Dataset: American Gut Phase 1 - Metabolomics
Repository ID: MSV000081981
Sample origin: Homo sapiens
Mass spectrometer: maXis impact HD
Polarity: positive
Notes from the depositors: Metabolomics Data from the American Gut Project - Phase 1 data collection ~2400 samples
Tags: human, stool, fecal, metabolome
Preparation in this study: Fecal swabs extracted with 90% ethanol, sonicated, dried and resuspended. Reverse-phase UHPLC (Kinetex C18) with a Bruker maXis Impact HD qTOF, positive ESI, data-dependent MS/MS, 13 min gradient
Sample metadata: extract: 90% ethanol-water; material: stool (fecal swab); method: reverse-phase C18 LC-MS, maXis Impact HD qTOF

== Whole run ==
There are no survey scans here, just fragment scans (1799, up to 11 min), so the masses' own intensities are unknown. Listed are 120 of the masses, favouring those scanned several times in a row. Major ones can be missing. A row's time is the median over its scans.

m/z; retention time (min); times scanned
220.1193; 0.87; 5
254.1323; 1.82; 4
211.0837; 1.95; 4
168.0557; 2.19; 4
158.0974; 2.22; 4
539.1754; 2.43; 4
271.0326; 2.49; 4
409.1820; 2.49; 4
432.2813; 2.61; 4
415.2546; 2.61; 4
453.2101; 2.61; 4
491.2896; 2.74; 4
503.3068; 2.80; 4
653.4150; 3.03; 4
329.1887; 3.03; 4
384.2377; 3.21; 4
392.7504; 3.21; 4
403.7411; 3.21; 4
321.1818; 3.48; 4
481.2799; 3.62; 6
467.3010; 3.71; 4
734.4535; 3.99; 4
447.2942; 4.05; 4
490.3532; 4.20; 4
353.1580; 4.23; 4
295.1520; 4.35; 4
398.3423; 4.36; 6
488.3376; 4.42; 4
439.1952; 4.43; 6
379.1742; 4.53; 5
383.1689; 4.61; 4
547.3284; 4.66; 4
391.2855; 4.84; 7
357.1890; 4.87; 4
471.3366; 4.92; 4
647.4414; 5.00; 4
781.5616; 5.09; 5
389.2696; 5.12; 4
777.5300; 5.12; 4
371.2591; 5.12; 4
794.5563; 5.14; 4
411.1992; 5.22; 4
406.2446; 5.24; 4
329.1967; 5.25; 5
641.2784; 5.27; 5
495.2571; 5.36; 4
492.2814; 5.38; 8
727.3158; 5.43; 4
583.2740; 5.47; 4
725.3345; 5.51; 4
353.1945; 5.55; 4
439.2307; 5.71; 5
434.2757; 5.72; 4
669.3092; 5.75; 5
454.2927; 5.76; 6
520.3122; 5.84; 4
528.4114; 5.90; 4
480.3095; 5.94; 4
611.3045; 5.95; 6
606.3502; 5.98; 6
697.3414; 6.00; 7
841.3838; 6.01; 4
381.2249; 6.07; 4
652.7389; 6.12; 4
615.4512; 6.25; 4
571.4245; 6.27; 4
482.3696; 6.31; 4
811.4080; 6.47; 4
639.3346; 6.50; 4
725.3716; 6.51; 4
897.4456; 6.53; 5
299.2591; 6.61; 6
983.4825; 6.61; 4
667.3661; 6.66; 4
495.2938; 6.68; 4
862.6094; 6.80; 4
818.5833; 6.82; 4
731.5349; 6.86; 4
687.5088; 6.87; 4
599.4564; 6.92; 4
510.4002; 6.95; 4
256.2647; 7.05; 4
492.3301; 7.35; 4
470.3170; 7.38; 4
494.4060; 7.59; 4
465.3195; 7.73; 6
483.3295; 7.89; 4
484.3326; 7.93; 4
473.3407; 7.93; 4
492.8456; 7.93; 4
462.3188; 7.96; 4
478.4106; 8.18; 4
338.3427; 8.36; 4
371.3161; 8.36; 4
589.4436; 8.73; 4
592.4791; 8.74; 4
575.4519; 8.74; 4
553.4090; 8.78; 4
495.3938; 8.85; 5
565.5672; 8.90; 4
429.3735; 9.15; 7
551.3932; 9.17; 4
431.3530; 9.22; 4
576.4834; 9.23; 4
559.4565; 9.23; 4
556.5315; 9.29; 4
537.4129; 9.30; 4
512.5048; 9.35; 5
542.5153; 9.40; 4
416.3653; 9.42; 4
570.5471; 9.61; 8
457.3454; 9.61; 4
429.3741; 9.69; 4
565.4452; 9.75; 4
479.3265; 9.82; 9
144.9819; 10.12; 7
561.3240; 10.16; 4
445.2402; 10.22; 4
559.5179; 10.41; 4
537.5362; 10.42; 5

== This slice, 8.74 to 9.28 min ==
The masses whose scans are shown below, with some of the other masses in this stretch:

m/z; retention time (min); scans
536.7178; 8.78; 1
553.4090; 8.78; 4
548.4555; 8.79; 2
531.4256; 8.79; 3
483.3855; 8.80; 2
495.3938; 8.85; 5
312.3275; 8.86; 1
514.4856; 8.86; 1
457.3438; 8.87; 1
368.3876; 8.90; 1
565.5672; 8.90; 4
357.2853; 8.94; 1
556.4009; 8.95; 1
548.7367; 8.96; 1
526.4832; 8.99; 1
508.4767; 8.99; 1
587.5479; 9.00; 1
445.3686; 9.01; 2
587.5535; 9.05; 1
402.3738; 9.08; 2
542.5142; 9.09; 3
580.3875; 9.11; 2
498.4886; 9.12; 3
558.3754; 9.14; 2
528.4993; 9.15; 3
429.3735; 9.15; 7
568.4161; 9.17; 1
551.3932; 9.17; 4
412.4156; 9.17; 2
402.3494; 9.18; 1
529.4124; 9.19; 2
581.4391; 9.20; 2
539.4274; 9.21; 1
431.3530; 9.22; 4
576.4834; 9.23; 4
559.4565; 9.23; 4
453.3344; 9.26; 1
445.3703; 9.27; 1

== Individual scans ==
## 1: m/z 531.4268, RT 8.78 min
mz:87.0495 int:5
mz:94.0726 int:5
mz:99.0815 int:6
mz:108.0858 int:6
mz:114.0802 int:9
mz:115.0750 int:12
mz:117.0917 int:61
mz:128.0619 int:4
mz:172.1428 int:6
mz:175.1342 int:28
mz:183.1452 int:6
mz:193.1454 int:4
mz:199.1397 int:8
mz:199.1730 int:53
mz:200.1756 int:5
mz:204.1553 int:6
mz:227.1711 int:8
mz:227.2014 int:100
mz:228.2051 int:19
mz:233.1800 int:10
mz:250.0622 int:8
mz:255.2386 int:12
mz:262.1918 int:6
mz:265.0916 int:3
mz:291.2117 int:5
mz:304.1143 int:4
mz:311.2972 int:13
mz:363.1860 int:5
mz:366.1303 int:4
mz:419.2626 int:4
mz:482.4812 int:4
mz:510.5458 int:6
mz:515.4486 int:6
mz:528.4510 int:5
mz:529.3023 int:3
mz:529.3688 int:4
Composition C30H59O7+; not identified further. This scan alone may not settle the call. (p = 0.91).
Fragment ions: 291.2117: C22H27+; 227.2014: C14H27O2+; 117.0917: C6H13O2+; 115.0750: C6H11O2+

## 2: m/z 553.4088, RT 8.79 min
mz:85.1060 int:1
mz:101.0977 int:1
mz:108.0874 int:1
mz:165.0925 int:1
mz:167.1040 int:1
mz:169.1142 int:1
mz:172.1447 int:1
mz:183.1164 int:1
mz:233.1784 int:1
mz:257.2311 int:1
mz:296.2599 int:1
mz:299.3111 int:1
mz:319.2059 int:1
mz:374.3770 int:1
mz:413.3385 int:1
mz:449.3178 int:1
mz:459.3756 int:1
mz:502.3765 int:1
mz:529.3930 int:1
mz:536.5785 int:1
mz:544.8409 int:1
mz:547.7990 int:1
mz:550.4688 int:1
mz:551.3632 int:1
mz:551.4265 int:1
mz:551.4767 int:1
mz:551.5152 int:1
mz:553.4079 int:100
Best ion formula, uncertain: C30H58NaO7+. This scan alone may not settle the call.

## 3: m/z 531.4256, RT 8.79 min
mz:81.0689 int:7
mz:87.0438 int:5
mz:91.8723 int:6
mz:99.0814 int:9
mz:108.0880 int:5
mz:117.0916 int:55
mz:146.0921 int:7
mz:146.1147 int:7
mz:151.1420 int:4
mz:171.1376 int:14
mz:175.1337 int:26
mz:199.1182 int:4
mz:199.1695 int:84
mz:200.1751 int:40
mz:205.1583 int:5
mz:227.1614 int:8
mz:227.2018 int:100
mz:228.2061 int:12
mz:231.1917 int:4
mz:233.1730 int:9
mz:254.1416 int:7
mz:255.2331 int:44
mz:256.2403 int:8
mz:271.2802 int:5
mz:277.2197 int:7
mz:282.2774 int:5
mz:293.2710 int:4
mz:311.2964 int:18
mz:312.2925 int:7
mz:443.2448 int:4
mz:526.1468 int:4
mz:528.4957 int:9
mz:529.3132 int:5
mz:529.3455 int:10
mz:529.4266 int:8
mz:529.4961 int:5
Best ion formula, uncertain: C30H59O7+. This scan alone may not settle the call.

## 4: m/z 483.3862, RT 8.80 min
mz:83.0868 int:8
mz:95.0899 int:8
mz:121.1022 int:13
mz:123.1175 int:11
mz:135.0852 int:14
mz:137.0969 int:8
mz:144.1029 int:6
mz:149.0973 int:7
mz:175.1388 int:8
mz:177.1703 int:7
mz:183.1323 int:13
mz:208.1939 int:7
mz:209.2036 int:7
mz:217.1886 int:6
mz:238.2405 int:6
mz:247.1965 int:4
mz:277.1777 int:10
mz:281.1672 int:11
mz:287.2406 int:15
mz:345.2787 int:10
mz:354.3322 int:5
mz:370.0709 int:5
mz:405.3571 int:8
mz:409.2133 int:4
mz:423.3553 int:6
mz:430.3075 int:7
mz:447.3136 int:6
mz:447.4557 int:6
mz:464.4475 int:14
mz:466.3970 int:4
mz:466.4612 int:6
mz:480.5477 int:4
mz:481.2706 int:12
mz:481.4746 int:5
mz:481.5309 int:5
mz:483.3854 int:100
Best ion formula, uncertain: C32H51O3+. This scan alone may not settle the call.

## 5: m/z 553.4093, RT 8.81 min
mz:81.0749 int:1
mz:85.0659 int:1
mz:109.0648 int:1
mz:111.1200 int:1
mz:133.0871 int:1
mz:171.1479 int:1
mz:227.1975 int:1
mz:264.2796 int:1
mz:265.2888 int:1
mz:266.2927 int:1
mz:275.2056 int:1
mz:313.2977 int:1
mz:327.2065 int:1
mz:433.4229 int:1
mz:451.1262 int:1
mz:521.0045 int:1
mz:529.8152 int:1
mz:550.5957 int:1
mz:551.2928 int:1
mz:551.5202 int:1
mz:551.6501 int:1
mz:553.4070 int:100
Best ion formula, uncertain: C30H58NaO7+. This scan alone may not settle the call.

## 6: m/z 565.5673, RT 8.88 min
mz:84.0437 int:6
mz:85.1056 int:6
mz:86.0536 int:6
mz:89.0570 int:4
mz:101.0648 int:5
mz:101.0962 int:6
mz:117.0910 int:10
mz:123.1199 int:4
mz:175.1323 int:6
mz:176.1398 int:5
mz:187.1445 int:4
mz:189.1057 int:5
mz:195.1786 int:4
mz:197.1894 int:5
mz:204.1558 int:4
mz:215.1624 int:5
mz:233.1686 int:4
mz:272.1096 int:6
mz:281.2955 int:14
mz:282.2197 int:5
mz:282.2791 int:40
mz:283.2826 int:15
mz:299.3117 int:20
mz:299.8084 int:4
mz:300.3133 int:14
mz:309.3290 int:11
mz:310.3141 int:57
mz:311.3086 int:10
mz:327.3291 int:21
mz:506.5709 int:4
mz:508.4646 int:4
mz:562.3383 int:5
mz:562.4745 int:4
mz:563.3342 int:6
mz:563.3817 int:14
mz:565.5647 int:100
Best ion formula, uncertain: C36H73N2O2+.

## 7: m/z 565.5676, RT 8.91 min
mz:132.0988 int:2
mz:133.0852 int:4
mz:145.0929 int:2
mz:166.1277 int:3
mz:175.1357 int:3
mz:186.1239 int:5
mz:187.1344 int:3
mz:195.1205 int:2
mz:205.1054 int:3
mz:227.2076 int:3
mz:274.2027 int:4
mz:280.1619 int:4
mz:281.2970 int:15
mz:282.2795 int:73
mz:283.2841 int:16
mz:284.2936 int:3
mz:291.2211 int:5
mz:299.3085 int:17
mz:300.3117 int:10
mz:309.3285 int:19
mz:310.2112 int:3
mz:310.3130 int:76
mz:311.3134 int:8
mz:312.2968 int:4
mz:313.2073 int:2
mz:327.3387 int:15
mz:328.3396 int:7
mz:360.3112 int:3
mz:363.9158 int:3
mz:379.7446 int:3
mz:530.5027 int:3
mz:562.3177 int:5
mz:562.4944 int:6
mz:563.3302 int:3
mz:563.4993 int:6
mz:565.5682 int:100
Composition C36H73N2O2+; not identified further. This scan alone may not settle the call.

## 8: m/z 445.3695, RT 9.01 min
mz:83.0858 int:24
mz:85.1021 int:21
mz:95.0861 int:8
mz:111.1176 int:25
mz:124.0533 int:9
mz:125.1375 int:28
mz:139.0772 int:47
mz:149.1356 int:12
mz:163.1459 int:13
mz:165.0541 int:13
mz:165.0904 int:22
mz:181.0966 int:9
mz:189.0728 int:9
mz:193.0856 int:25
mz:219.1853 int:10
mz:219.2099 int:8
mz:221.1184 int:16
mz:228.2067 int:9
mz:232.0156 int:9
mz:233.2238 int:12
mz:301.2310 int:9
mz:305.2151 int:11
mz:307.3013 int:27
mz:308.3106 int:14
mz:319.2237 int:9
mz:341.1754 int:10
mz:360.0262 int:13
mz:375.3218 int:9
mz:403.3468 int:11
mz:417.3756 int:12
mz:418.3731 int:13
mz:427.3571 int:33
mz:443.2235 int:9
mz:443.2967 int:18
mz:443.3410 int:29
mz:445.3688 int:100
Best ion formula, uncertain: C29H49O3+. This scan alone may not settle the call.

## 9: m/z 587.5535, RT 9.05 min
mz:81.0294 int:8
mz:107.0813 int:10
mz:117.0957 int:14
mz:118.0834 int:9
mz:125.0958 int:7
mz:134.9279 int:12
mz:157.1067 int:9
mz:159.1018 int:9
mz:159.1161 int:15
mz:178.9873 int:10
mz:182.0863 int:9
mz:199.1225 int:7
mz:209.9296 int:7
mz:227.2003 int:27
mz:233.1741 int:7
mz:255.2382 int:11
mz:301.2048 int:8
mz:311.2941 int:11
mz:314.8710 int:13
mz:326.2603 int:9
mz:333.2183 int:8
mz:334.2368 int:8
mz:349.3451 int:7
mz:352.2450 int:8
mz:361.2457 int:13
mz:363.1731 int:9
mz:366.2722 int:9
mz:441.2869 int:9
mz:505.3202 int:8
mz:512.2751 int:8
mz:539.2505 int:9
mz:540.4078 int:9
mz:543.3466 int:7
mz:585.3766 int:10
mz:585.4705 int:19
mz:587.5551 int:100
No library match. Formula: undetermined. By mass alone: 159.1161 C12H15+, 159.1018 C8H15O3+, 107.0813 C3H11N2O2+.

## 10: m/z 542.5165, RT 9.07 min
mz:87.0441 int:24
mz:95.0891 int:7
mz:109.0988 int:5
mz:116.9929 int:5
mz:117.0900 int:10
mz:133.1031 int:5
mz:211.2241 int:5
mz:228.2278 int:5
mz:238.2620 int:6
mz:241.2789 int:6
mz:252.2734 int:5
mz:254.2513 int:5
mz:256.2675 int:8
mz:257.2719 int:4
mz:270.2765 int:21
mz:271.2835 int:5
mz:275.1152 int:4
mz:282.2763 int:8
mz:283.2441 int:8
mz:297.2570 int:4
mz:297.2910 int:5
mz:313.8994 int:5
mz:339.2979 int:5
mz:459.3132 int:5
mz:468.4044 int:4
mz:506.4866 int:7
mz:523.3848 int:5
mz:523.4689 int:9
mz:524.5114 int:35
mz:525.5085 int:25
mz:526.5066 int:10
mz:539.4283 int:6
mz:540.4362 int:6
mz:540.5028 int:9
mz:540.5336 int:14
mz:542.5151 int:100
Composition C33H68NO4+; not identified further. This scan alone may not settle the call.

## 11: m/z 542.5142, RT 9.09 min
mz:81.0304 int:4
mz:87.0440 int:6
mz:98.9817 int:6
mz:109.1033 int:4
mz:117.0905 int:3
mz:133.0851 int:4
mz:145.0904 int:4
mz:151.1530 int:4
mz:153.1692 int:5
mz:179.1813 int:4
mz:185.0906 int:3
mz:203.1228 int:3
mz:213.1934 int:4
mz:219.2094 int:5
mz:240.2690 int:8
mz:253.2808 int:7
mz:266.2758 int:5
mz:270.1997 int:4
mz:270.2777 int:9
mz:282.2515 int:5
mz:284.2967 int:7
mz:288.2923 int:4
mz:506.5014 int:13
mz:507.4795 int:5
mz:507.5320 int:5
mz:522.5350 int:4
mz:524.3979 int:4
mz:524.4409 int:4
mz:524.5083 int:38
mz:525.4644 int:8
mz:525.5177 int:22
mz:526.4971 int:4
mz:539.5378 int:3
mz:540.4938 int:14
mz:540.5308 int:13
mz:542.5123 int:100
Best ion formula, uncertain: C33H68NO4+.

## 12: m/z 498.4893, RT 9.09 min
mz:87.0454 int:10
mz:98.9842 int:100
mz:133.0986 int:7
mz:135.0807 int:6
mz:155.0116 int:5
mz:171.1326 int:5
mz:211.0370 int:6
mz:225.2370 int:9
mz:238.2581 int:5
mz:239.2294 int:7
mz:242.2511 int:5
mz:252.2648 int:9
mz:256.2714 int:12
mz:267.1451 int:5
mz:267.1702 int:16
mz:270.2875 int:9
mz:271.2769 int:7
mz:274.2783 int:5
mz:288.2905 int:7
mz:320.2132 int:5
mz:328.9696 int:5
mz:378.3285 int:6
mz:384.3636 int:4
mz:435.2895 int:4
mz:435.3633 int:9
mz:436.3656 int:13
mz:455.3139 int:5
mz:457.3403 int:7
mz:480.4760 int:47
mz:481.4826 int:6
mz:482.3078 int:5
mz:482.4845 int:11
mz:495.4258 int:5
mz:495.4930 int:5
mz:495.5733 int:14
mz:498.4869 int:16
Best ion formula, uncertain: C31H64NO3+. Much of the strong signal is not assigned to this ion.

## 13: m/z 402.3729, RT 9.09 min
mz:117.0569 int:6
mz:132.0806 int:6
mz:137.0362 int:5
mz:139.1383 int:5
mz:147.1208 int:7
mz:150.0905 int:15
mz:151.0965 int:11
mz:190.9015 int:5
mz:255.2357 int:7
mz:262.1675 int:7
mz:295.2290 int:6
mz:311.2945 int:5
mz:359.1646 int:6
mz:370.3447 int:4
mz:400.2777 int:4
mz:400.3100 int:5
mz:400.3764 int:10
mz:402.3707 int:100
Best ion formula, uncertain: C27H48NO+. This scan alone may not settle the call.

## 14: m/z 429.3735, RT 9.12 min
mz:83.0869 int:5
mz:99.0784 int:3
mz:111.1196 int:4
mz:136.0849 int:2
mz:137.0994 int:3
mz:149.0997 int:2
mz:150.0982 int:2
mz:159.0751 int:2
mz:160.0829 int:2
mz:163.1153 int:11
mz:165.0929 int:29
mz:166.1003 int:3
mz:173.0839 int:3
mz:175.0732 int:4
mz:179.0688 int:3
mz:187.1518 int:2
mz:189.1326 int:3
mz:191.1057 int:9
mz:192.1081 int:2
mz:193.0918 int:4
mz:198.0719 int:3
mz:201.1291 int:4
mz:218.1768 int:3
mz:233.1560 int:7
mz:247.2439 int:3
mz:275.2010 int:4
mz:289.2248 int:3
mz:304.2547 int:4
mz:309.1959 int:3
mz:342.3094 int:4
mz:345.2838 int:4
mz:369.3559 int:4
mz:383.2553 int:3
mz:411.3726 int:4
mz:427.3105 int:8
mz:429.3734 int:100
Composition C29H49O2+; not identified further.

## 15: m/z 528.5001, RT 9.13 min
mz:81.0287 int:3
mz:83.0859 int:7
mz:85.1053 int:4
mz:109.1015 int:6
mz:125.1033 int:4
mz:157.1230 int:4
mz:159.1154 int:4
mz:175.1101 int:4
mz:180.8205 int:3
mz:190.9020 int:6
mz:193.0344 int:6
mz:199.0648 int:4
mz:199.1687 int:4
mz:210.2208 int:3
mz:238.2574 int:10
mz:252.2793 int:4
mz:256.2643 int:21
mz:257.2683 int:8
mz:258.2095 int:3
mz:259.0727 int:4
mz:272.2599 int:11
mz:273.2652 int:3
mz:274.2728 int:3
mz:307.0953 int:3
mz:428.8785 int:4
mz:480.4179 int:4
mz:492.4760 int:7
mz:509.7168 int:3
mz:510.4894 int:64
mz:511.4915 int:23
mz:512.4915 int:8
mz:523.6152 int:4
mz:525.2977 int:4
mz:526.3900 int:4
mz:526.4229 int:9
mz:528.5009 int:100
Likely the lipid Cer 32:0;O3 (C32H65NO4, [M+H]+). (p = 0.75).
Fragment ions: 528.5009: C32H66NO4+ precursor; 510.4894: C32H64NO3+ loss of H2O; 492.4760: C32H62NO2+ loss of 2 H2O; 274.2728: C16H36NO2+; 256.2643: C16H34NO+; 210.2208: C14H28N+; 199.1687: C12H23O2+; 109.1015: C8H13+; 83.0859: C6H11+

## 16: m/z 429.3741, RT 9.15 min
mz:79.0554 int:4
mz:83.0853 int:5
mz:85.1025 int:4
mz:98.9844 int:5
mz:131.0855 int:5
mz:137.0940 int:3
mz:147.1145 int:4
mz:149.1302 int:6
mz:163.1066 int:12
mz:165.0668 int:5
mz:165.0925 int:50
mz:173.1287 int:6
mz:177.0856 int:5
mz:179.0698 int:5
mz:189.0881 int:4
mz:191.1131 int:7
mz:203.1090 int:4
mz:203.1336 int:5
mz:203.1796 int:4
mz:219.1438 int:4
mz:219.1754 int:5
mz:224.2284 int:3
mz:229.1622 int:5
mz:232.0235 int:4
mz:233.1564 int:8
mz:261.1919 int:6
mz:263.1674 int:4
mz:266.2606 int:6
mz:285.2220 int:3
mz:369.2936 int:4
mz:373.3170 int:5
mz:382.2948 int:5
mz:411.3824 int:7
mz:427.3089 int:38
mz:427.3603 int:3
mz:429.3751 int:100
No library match. Formula: undetermined. By mass alone: 163.1066 C6H15N2O3+, 131.0855 C10H11+, 83.0853 C6H11+.

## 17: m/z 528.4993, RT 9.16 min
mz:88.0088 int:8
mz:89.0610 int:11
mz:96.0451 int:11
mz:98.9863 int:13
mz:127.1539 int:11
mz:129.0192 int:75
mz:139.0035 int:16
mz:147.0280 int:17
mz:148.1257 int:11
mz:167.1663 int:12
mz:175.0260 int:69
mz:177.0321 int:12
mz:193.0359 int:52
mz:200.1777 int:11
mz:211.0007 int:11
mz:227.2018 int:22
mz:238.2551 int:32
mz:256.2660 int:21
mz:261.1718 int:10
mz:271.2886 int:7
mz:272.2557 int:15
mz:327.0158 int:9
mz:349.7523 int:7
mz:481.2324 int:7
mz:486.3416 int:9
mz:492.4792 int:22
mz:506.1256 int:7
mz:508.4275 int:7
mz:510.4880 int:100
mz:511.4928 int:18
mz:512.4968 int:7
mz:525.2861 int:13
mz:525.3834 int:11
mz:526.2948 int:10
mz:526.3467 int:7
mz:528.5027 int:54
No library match. Formula: undetermined. Precursor loses H2O to 510.4880, 2 H2O to 492.4792. By mass alone: 96.0451 C5H6NO+.

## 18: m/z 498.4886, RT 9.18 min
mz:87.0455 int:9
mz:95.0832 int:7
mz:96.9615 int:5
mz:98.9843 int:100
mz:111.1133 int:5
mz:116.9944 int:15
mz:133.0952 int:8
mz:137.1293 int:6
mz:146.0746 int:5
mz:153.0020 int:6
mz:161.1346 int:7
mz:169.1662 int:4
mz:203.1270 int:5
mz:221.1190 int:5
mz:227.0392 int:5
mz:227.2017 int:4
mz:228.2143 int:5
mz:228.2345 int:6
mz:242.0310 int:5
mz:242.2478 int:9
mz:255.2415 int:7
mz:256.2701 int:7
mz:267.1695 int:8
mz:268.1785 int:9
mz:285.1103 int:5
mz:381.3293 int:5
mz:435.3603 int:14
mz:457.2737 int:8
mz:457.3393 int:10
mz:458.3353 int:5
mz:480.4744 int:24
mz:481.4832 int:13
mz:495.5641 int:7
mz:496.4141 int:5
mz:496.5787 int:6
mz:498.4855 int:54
Best ion formula, uncertain: C31H64NO3+. Much of the strong signal is not assigned to this ion.

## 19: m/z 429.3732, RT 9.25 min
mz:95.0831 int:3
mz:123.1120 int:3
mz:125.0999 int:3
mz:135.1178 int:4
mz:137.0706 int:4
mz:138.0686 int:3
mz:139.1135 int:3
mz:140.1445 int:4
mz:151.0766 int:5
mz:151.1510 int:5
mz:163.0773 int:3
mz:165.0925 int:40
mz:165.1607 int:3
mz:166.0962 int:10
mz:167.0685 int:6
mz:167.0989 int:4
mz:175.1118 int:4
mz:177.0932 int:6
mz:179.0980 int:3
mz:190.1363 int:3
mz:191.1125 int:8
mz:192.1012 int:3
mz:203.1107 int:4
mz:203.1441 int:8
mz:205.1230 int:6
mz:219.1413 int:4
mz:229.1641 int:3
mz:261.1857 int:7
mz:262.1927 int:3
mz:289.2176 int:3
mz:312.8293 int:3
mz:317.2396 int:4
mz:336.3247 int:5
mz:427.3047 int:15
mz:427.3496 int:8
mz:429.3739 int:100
Composition C29H49O2+; not identified further.

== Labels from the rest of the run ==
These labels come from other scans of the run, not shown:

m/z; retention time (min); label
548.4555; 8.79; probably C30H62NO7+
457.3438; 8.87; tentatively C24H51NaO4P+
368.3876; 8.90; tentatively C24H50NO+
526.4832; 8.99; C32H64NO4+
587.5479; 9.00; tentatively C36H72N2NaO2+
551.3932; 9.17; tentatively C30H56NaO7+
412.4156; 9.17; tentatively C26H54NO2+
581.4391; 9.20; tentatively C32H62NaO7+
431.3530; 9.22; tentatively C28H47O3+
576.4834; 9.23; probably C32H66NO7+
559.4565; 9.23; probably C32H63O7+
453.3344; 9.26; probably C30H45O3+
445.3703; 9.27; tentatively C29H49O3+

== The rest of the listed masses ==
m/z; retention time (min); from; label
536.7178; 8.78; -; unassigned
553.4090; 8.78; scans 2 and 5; tentatively C30H58NaO7+
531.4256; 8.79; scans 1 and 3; probably C30H59O7+
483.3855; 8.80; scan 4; tentatively C32H51O3+
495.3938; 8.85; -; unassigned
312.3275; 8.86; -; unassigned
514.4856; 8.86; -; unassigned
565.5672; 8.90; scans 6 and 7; tentatively C36H73N2O2+
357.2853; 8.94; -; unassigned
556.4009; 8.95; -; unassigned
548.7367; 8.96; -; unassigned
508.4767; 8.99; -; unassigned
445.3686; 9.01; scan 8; tentatively C29H49O3+
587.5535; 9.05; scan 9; unassigned
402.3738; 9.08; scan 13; tentatively C27H48NO+
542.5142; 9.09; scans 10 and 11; probably C33H68NO4+
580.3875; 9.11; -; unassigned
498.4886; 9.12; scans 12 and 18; tentatively C31H64NO3+ (the spectrum may be mixed)
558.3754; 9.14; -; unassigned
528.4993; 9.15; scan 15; likely Cer 32:0;O3, C32H65NO4 [M+H]+
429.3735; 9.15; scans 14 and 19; probably C29H49O2+
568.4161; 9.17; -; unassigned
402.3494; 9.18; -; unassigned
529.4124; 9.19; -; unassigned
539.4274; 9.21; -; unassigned